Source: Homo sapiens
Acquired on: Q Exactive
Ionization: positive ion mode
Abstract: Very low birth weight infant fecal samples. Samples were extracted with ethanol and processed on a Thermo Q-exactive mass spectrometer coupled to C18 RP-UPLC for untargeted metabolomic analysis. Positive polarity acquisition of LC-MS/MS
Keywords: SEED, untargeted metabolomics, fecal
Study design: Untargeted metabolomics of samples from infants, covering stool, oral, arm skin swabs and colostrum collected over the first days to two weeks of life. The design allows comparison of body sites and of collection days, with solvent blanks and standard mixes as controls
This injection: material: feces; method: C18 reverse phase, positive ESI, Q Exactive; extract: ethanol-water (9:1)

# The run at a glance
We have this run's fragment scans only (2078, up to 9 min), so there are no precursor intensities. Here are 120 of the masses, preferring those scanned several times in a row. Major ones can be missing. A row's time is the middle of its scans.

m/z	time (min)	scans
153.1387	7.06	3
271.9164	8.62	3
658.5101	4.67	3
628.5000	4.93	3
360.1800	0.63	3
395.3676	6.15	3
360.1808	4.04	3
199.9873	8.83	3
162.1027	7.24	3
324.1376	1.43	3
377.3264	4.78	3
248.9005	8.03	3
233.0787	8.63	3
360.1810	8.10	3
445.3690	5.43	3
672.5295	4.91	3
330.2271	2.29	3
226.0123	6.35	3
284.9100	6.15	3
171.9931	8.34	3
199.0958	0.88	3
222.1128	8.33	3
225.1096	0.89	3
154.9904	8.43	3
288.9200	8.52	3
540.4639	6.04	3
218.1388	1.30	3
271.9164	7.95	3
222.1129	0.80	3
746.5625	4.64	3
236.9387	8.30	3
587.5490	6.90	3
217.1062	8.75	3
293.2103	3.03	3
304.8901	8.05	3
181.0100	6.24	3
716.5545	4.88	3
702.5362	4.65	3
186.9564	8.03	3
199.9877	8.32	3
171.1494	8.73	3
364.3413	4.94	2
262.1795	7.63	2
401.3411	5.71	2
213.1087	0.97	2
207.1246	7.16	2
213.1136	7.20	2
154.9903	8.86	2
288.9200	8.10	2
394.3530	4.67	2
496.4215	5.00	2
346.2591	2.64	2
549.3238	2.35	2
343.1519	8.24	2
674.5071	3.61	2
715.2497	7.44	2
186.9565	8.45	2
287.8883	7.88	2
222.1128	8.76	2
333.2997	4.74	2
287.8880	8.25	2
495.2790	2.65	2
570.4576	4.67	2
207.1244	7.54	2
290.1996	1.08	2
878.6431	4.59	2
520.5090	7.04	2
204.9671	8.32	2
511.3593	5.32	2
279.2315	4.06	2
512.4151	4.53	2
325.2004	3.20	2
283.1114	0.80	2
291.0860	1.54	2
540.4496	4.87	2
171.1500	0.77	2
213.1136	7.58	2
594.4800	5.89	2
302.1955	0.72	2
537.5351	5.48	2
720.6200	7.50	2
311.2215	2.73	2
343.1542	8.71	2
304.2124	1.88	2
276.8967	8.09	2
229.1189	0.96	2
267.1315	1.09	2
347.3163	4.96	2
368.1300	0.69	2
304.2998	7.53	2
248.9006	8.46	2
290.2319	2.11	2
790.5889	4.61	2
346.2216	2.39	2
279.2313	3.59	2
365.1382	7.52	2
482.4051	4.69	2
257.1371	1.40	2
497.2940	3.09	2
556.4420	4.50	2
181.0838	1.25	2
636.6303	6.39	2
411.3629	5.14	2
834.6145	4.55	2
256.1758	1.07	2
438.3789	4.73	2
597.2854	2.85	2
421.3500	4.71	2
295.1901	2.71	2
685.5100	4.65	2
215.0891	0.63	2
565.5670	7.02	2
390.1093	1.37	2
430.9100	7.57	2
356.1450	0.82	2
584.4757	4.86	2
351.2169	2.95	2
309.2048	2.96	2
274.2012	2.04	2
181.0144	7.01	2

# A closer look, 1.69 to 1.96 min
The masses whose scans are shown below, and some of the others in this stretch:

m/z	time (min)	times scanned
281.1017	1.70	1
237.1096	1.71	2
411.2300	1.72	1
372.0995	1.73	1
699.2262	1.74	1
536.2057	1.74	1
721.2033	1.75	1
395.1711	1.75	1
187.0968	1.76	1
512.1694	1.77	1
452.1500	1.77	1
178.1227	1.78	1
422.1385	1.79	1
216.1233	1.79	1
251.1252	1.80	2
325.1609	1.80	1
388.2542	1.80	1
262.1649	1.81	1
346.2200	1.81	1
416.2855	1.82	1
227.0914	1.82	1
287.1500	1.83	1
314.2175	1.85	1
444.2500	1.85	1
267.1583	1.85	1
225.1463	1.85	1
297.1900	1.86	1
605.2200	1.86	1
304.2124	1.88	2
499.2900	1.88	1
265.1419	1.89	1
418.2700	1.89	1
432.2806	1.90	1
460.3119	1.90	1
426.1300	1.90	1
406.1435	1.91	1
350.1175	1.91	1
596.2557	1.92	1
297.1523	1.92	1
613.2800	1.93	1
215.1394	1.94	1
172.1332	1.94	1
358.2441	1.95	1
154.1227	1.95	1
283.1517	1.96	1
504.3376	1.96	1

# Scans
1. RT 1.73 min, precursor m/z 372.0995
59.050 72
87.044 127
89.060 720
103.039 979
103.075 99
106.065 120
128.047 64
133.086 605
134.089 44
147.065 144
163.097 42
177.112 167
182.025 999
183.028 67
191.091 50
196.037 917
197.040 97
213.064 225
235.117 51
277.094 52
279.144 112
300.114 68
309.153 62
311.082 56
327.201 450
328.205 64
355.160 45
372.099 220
Likely Ampicillin, CC1(C)SC2C(NC(=O)C(N)c3ccccc3)C(=O)N2C1C(=O)O or a close isomer (C16H19N3O4S, [M+Na]+). (p = 0.78).
Fragment ions: 372.099 C16H19N3NaO4S+ (precursor) | 311.082 C15H16N2NaO2S+ | 300.114 C14H19N3NaOS+ | 277.094 C15H14N2NaO2+ | 213.064 C10H10N2NaO2+ | 196.037 C10H7NNaO2+ | 163.097 C7H15O4+ | 147.065 C6H11O4+ | 128.047 C7H7NNa+ | 106.065 C7H8N+ | 103.075 C5H11O2+ | 103.039 C4H7O3+ | 87.044 C4H7O2+ | 59.050 C3H7O+

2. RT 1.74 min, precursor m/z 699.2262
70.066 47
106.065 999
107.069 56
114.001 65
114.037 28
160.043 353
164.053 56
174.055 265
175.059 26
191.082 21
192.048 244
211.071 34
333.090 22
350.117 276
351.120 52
Appears at about the same time as scan 1, and together they fit one molecule, C16H19N3O4S, as [M+Na]+ there and [2M+H]+ here. The ion is then C32H39N6O8S2+.
Fragment ions: 192.048 C10H10NOS+ | 174.055 C10H8NO2+ | 164.053 C9H10NS+ | 160.043 C6H10NO2S+ | 114.001 C4H4NOS+ | 106.065 C7H8N+ | 70.066 C4H8N+

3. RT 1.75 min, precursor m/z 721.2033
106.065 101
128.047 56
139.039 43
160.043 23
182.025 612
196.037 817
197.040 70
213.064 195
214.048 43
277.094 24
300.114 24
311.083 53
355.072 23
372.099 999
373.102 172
The ion is C32H38N6NaO8S2+. (p = 0.96). Likely class: Lactams.
Fragment ions: 213.064 C10H10N2NaO2+ | 196.037 C10H7NNaO2+ | 139.039 C7H7O3+ | 128.047 C7H7NNa+ | 106.065 C7H8N+

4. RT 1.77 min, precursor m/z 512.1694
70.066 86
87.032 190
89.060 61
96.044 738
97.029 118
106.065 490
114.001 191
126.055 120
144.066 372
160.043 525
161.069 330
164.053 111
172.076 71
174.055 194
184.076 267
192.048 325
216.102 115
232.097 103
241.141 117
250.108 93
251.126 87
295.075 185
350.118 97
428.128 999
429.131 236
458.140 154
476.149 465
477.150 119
Likely formula C22H29N3O9S ([M+H]+, ion C22H30N3O9S+). (p = 0.95).
Fragment ions: 476.149 C22H26N3O7S+ | 458.140 C22H24N3O6S+ | 428.128 C21H22N3O5S+ | 350.118 C16H20N3O4S+ | 295.075 C13H15N2O4S+ | 250.108 C13H16NO4+ | 241.141 C8H21N2O6+ | 232.097 C13H14NO3+ | 216.102 C13H14NO2+ | 192.048 C10H10NOS+ | 174.055 C10H8NO2+ | 172.076 C11H10NO+ | 164.053 C9H10NS+ | 160.043 C6H10NO2S+ | 144.066 C6H10NO3+ | 126.055 C6H8NO2+ | 114.001 C4H4NOS+ | 106.065 C7H8N+ | 97.029 C5H5O2+ | 96.044 C5H6NO+ | 89.060 C4H9O2+ | 70.066 C4H8N+
Ranked candidates for C22H29N3O9S [M+H]+: 0.11 CC1(C)SC2C(NC(=O)C(NCC(=O)C(O)C(O)C(O)CO)c3ccccc3)C(=O)N2C1C(=O)O (in silico) | 0.06 CC1(C)SC2C(NC(=O)C(NC(C=O)C(O)C(O)C(O)CO)c3ccccc3)C(=O)N2C1C(=O)O (in silico) | 0.83 not listed

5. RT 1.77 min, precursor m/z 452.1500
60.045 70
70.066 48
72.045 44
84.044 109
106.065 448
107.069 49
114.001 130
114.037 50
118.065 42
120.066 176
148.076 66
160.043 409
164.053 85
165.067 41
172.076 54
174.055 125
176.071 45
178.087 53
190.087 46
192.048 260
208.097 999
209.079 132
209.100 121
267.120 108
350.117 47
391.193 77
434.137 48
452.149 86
Ion C20H26N3O7S+; neutral C20H25N3O7S, RDBE 10; structure open.
Fragment ions: 452.149 C20H26N3O7S+ (precursor) | 434.137 C20H24N3O6S+ | 350.117 C16H20N3O4S+ | 209.079 C9H11N3O3+• | 208.097 C11H14NO3+ | 192.048 C10H10NOS+ | 190.087 C11H12NO2+ | 178.087 C10H12NO2+ | 176.071 C10H10NO2+ | 174.055 C10H8NO2+ | 172.076 C11H10NO+ | 165.067 C8H9N2O2+ | 164.053 C9H10NS+ | 160.043 C6H10NO2S+ | 148.076 C9H10NO+ | 120.066 C4H10NO3+ | 118.065 C8H8N+ | 114.037 C5H8NS+ | 114.001 C4H4NOS+ | 106.065 C7H8N+ | 84.044 C4H6NO+ | 72.045 C3H6NO+ | 70.066 C4H8N+ | 60.045 C2H6NO+

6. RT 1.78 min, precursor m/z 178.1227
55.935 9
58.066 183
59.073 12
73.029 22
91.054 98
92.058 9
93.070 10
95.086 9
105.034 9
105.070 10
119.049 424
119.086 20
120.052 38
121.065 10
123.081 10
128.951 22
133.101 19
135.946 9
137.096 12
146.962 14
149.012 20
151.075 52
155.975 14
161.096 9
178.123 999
The ion is C11H16NO+. (p = 1.00).
Fragment ions: 178.123 C11H16NO+ (precursor) | 133.101 C10H13+ | 119.086 C9H11+ | 119.049 C8H7O+ | 91.054 C7H7+ | 58.066 C3H8N+
Ranked candidates for C11H16NO [M]+: 0.34 (3-formylphenyl)methyl-trimethylazanium, C[N+](C)(C)Cc1cccc(C=O)c1 | 0.27 (2-formylphenyl)methyl-trimethylazanium, C[N+](C)(C)Cc1ccccc1C=O | 0.16 trimethyl(phenacyl)azanium, C[N+](C)(C)CC(=O)c1ccccc1 | 0.04 (4-formylphenyl)methyl-trimethylazanium, C[N+](C)(C)Cc1ccc(C=O)cc1 | 0.19 not listed

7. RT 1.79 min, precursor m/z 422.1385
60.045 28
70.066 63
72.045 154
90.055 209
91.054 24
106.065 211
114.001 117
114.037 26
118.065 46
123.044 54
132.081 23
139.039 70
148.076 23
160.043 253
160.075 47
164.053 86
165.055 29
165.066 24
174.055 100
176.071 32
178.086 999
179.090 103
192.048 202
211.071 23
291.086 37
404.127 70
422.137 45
Likely formula C19H23N3O6S ([M+H]+, ion C19H24N3O6S+). (p = 0.99). Likely class: Peptidomimetics.
Fragment ions: 422.137 C19H24N3O6S+ (precursor) | 404.127 C19H22N3O5S+ | 192.048 C10H10NOS+ | 178.086 C10H12NO2+ | 174.055 C10H8NO2+ | 164.053 C9H10NS+ | 160.075 C10H10NO+ | 160.043 C6H10NO2S+ | 139.039 C7H7O3+ | 123.044 C7H7O2+ | 118.065 C8H8N+ | 114.001 C4H4NOS+ | 106.065 C7H8N+ | 90.055 C3H8NO2+ | 72.045 C3H6NO+ | 70.066 C4H8N+
Ranked candidates for C19H23N3O6S [M+H]+: 0.12 CC1(C)SC2C(NC(=O)C(NCCC(=O)O)c3ccccc3)C(=O)N2C1C(=O)O (in silico) | 0.03 CC1(C)SC2C(NC(=O)C(NC(C=O)CO)c3ccccc3)C(=O)N2C1C(=O)O (in silico) | 0.85 not listed

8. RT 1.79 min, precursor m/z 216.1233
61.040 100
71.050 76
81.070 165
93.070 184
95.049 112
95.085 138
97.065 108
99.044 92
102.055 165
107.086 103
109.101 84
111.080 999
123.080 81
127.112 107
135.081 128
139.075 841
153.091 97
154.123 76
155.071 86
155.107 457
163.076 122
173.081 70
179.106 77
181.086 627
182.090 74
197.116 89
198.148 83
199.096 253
The ion is C10H18NO4+. A better scan would help confirm this. (p = 0.97).
Fragment ions: 199.096 C10H15O4+ | 181.086 C10H13O3+ | 173.081 C8H13O4+ | 163.076 C10H11O2+ | 155.107 C9H15O2+ | 155.071 C8H11O3+ | 154.123 C9H16NO+ | 153.091 C9H13O2+ | 139.075 C8H11O2+ | 135.081 C9H11O+ | 127.112 C8H15O+ | 123.080 C8H11O+ | 111.080 C7H11O+ | 109.101 C8H13+ | 107.086 C8H11+ | 99.044 C5H7O2+ | 97.065 C6H9O+ | 95.085 C7H11+ | 95.049 C6H7O+ | 93.070 C7H9+ | 81.070 C6H9+ | 71.050 C4H7O+

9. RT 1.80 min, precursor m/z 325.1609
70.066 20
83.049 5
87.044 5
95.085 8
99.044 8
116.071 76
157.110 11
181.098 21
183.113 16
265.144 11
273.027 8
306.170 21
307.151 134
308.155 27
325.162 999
Ion C12H25N2O8+; neutral C12H24N2O8, RDBE 2; structure open.
Fragment ions: 325.162 C12H25N2O8+ (precursor) | 307.151 C12H23N2O7+ | 183.113 C9H15N2O2+ | 181.098 C9H13N2O2+ | 116.071 C5H10NO2+ | 99.044 C5H7O2+ | 95.085 C7H11+ | 70.066 C4H8N+

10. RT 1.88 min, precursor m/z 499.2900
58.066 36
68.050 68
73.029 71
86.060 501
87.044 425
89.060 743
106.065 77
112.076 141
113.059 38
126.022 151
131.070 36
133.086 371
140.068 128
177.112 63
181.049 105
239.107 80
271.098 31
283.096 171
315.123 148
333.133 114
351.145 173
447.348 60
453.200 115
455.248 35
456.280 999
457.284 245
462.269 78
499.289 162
By mass alone: 106.065 C7H8N+, 89.060 C4H9O2+, 87.044 C4H7O2+, 86.060 C4H8NO+, 73.029 C3H5O2+, 68.050 C4H6N+. Commonly read as 89.060 (polyethylene glycol unit), though other structures fit. Formula: undetermined. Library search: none.

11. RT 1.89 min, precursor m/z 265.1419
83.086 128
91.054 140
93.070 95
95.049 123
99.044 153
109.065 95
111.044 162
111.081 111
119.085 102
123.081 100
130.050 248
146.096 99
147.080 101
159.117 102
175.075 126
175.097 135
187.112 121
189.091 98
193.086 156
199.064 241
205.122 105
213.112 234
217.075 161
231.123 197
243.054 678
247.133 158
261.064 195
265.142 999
Best ion formula, uncertain: C15H21O4+. A better scan would help confirm this. (p = 0.83).
Fragment ions: 265.142 C15H21O4+ (precursor) | 247.133 C15H19O3+ | 213.112 C11H17O4+ | 205.122 C13H17O2+ | 193.086 C11H13O3+ | 189.091 C12H13O2+ | 187.112 C13H15O+ | 175.097 C8H15O4+ | 175.075 C11H11O2+ | 159.117 C12H15+ | 147.080 C10H11O+ | 123.081 C8H11O+ | 119.085 C9H11+ | 111.081 C7H11O+ | 111.044 C6H7O2+ | 109.065 C7H9O+ | 99.044 C5H7O2+ | 95.049 C6H7O+ | 93.070 C7H9+ | 91.054 C7H7+ | 83.086 C6H11+

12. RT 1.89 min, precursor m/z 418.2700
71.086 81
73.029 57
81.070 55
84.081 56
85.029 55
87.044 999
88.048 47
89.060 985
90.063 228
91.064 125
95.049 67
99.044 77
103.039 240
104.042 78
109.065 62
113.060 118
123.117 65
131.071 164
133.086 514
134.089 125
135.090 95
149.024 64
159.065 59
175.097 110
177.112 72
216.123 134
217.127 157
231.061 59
By mass alone: 131.071 C6H11O3+, 123.117 C9H15+, 103.039 C4H7O3+, 89.060 C4H9O2+, 87.044 C4H7O2+, 85.029 C4H5O2+, 84.081 C5H10N+, 81.070 C6H9+, 73.029 C3H5O2+, 71.086 C5H11+. Commonly read as 89.060 (polyethylene glycol unit), though other structures fit. Formula: undetermined. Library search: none.

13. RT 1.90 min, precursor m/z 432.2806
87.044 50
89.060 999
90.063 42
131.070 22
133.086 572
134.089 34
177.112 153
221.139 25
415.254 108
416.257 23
[M+NH4]+ of C18H38O10, probably Nonaethylene glycol, OCCOCCOCCOCCOCCOCCOCCOCCOCCO. (p = 0.88). Likely class: Organooxygen compounds.
Fragment ions: 415.254 C18H39O10+ | 177.112 C8H17O4+ (*CCOCCOCCOCCO) | 133.086 C6H13O3+ (*CCOCCOCCO) | 89.060 C4H9O2+ (*CCOCCO) | 87.044 C4H7O2+
Ranked candidates for C18H38O10 [M+NH4]+: 0.88 Nonaethylene glycol, OCCOCCOCCOCCOCCOCCOCCOCCOCCO | 0.12 not listed

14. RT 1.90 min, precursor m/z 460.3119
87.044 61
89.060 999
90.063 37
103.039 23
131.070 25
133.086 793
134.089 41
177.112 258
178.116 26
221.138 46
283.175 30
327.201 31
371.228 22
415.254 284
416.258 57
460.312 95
[M+NH4]+ of C20H42O10; best candidate, uncertain: PEG-10EO, CCOCCOCCOCCOCCOCCOCCOCCOCCOCCO. (p = 0.55). Likely class: Organooxygen compounds.
Fragment ions: 460.312 C20H46NO10+ (precursor) | 415.254 C18H39O10+ | 221.138 C10H21O5+ | 177.112 C8H17O4+ | 133.086 C6H13O3+ | 89.060 C4H9O2+ | 87.044 C4H7O2+
Ranked candidates for C20H42O10 [M+NH4]+: 0.55 PEG-10EO, CCOCCOCCOCCOCCOCCOCCOCCOCCOCCO | 0.45 not listed

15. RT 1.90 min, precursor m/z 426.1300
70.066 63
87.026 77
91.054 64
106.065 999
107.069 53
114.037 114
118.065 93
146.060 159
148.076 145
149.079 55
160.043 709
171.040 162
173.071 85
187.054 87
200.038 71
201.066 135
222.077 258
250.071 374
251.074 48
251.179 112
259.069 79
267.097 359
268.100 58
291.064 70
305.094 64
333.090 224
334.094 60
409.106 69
Likely formula C18H23N3O7S ([M+H]+, ion C18H24N3O7S+). (p = 0.97). Likely class: Carboxylic acids and derivatives.
Fragment ions: 409.106 C18H21N2O7S+ | 333.090 C16H17N2O4S+ | 305.094 C15H17N2O3S+ | 291.064 C10H15N2O6S+ | 267.097 C12H15N2O5+ | 250.071 C12H12NO5+ | 222.077 C11H12NO4+ | 201.066 C11H9N2O2+ | 200.038 C8H10NO3S+ | 173.071 C10H9N2O+ | 171.040 C6H7N2O4+ | 160.043 C6H10NO2S+ | 148.076 C9H10NO+ | 146.060 C9H8NO+ | 118.065 C8H8N+ | 114.037 C5H8NS+ | 106.065 C7H8N+ | 91.054 C7H7+ | 87.026 C4H7S+ | 70.066 C4H8N+
Ranked candidates for C18H23N3O7S [M+H]+: 0.22 CC1(C)SC(C(NC(=O)C(N)c2ccccc2)C(=O)OCC(=O)O)NC1C(=O)O (in silico) | 0.78 not listed

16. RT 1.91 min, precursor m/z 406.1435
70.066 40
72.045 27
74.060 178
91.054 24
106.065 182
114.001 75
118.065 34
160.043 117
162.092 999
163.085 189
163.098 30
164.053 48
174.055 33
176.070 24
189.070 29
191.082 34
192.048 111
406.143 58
Level 3: related to the [M+H]+ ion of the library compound, CC(CO)NC(C(=O)NC1C(=O)N2C1SC(C)(C)C2C(=O)O)c1ccccc1, with -H2 (-2.0157 Da). 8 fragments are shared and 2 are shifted. Ion C19H24N3O5S+, neutral C19H23N3O5S. Likely change: two fewer hydrogens (one more ring or double bond). The scaffold is a hypothesis.
Fragment ions: 406.143 C19H24N3O5S+ (precursor) | 192.048 C10H10NOS+ | 174.055 C10H8NO2+ | 164.053 C9H10NS+ | 162.092 C10H12NO+ | 160.043 C6H10NO2S+ | 118.065 C8H8N+ | 114.001 C4H4NOS+ | 106.065 C7H8N+ | 74.060 C3H8NO+ | 70.066 C4H8N+

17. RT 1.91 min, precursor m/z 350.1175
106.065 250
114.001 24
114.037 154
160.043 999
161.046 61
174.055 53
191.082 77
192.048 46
Likely formula C16H19N3O4S ([M+H]+, ion C16H20N3O4S+). (p = 0.97).
Fragment ions: 192.048 C10H10NOS+ | 191.082 C10H11N2O2+ | 174.055 C10H8NO2+ | 160.043 C6H10NO2S+ | 114.037 C5H8NS+ | 106.065 C7H8N+

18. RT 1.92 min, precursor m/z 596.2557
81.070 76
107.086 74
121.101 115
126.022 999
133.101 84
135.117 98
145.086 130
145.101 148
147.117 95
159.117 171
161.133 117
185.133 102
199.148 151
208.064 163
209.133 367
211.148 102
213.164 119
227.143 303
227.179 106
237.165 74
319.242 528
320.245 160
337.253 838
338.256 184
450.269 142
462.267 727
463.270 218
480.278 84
Tentatively 3-Sulfocholyltaurine, CC(CCC(=O)NCCS(=O)(=O)O)C1CCC2C3C(O)CC4CC(OS(=O)(=O)O)CCC4(C)C3CC(O)C12C or a related isomer (C26H45NO10S2, [M+H]+). (p = 0.52). Likely class: Steroids and steroid derivatives.
Fragment ions: 480.278 C22H42NO10+ | 462.267 C22H40NO9+ | 337.253 C24H33O+ | 319.242 C24H31+ | 237.165 C18H21+ | 227.179 C17H23+ | 227.143 C16H19O+ | 213.164 C16H21+ | 211.148 C16H19+ | 209.133 C16H17+ | 208.064 C7H14NO4S+ | 199.148 C15H19+ | 185.133 C14H17+ | 161.133 C12H17+ | 159.117 C12H15+ | 147.117 C11H15+ | 145.101 C11H13+ | 145.086 C7H13O3+ | 135.117 C10H15+ | 133.101 C10H13+ | 126.022 C2H8NO3S+ | 121.101 C9H13+ | 107.086 C8H11+ | 81.070 C6H9+
Ranked candidates for C26H45NO10S2 [M+H]+: 0.40 3-Sulfocholyltaurine, CC(CCC(=O)NCCS(=O)(=O)O)C1CCC2C3C(O)CC4CC(OS(=O)(=O)O)CCC4(C)C3CC(O)C12C | 0.13 CC(CCC(=O)NCCS(=O)(=O)O)C1CCC2C3C(OS(=O)(=O)O)CC4CC(O)CCC4(C)C3CC(O)C12C | 0.06 CC(CCC(=O)NCCS(=O)(=O)O)C1CCC2C3C(OS(=O)(=O)O)C(O)C4CC(O)CCC4(C)C3CCC12C | 0.41 not listed

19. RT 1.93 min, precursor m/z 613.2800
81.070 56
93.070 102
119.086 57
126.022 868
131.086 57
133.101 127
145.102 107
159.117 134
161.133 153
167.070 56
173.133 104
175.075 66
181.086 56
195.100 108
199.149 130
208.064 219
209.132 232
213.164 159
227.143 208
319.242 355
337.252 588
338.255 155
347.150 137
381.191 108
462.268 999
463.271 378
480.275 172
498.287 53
Appears at about the same time as scan 18, and the two masses fit one molecule, C26H45NO10S2, as [M+H]+ there and [M+NH4]+ here. Tentatively 3-Sulfocholyltaurine, CC(CCC(=O)NCCS(=O)(=O)O)C1CCC2C3C(O)CC4CC(OS(=O)(=O)O)CCC4(C)C3CC(O)C12C or a related isomer (C26H45NO10S2, [M+NH4]+). (p = 0.52). Likely class: Steroids and steroid derivatives.
Fragment ions: 462.268 C22H40NO9+ | 347.150 C11H27N2O8S+ | 227.143 C16H19O+ | 213.164 C16H21+ | 208.064 C7H14NO4S+ | 199.149 C15H19+ | 195.100 C7H19N2S2+ | 181.086 C10H13O3+ | 175.075 C11H11O2+ | 173.133 C13H17+ | 167.070 C9H11O3+ | 161.133 C12H17+ | 159.117 C12H15+ | 145.102 C11H13+ | 133.101 C10H13+ | 131.086 C10H11+ | 126.022 C2H8NO3S+ | 119.086 C9H11+ | 93.070 C7H9+ | 81.070 C6H9+
Ranked candidates for C26H45NO10S2 [M+NH4]+: 0.14 3-Sulfocholyltaurine, CC(CCC(=O)NCCS(=O)(=O)O)C1CCC2C3C(O)CC4CC(OS(=O)(=O)O)CCC4(C)C3CC(O)C12C | 0.14 CC(CCC(=O)NCCS(=O)(=O)O)C1CCC2C3C(OS(=O)(=O)O)CC4CC(O)CCC4(C)C3CC(O)C12C | 0.03 CC(CCC(=O)NCCS(=O)(=O)O)C1CCC2C3C(O)CC4CC(O)CCC4(C)C3CC(OS(=O)(=O)O)C12C (in silico) | 0.69 not listed

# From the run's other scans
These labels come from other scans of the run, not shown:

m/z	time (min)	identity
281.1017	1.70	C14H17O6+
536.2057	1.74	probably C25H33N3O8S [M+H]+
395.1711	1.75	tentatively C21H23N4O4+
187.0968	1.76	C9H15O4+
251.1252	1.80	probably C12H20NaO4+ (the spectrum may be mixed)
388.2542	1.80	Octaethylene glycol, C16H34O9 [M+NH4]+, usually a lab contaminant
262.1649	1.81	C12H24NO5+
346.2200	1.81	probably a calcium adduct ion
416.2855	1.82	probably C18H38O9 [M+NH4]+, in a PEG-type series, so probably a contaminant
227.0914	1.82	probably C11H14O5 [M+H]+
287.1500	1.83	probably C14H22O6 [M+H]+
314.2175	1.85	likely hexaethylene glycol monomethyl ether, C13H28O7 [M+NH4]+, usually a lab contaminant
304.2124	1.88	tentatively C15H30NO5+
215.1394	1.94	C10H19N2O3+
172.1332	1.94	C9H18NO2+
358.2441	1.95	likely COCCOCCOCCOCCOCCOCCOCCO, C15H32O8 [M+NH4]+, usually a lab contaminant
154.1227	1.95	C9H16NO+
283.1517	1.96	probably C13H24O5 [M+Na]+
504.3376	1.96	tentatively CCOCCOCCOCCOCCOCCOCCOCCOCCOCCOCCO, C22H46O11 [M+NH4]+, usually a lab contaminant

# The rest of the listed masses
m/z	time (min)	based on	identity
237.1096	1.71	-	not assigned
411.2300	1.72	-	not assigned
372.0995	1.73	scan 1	likely Ampicillin or an isomer, C16H19N3O4S [M+Na]+
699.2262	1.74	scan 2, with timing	probably [2M+H]+ of the molecule that gives 372.0995 (likely Ampicillin or an isomer)
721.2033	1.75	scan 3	C32H38N6NaO8S2+
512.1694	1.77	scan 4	probably C22H29N3O9S [M+H]+
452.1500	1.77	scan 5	C20H26N3O7S+
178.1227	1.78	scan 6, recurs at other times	C11H16NO+ (perhaps background, or a peak's tail)
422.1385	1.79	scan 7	probably C19H23N3O6S [M+H]+
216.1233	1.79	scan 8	probably C10H18NO4+
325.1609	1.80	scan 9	C12H25N2O8+
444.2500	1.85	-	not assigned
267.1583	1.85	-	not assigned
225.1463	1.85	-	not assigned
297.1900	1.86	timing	probably [M+H]+ of the molecule that gives 314.2175 (likely hexaethylene glycol monomethyl ether), usually a lab contaminant
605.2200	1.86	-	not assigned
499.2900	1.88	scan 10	not assigned
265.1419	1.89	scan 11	tentatively C15H21O4+
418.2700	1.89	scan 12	not assigned
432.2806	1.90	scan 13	likely Nonaethylene glycol, C18H38O10 [M+NH4]+, usually a lab contaminant
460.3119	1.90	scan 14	tentatively PEG-10EO, C20H42O10 [M+NH4]+, usually a lab contaminant
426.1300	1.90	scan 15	probably C18H23N3O7S [M+H]+
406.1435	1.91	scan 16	probably C19H23N3O5S [M+H]+
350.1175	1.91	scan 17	probably C16H19N3O4S [M+H]+
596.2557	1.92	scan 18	tentatively 3-Sulfocholyltaurine or an isomer, C26H45NO10S2 [M+H]+
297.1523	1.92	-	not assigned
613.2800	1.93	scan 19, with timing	probably [M+NH4]+ of the molecule that gives 596.2557 (tentatively 3-Sulfocholyltaurine or an isomer)

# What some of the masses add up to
- At 1.73 min, 2 masses probably come from one molecule, likely Ampicillin or an isomer (C16H19N3O4S): 372.0995 [M+Na]+ and 699.2262 [2M+H]+.
- At 1.85 min, 2 masses probably come from one molecule, likely hexaethylene glycol monomethyl ether (C13H28O7), usually a lab contaminant: 314.2175 [M+NH4]+ and 297.1900 [M+H]+.
- At 1.92 min, 2 masses probably come from one molecule, tentatively 3-Sulfocholyltaurine or an isomer (C26H45NO10S2): 596.2557 [M+H]+ and 613.2800 [M+NH4]+.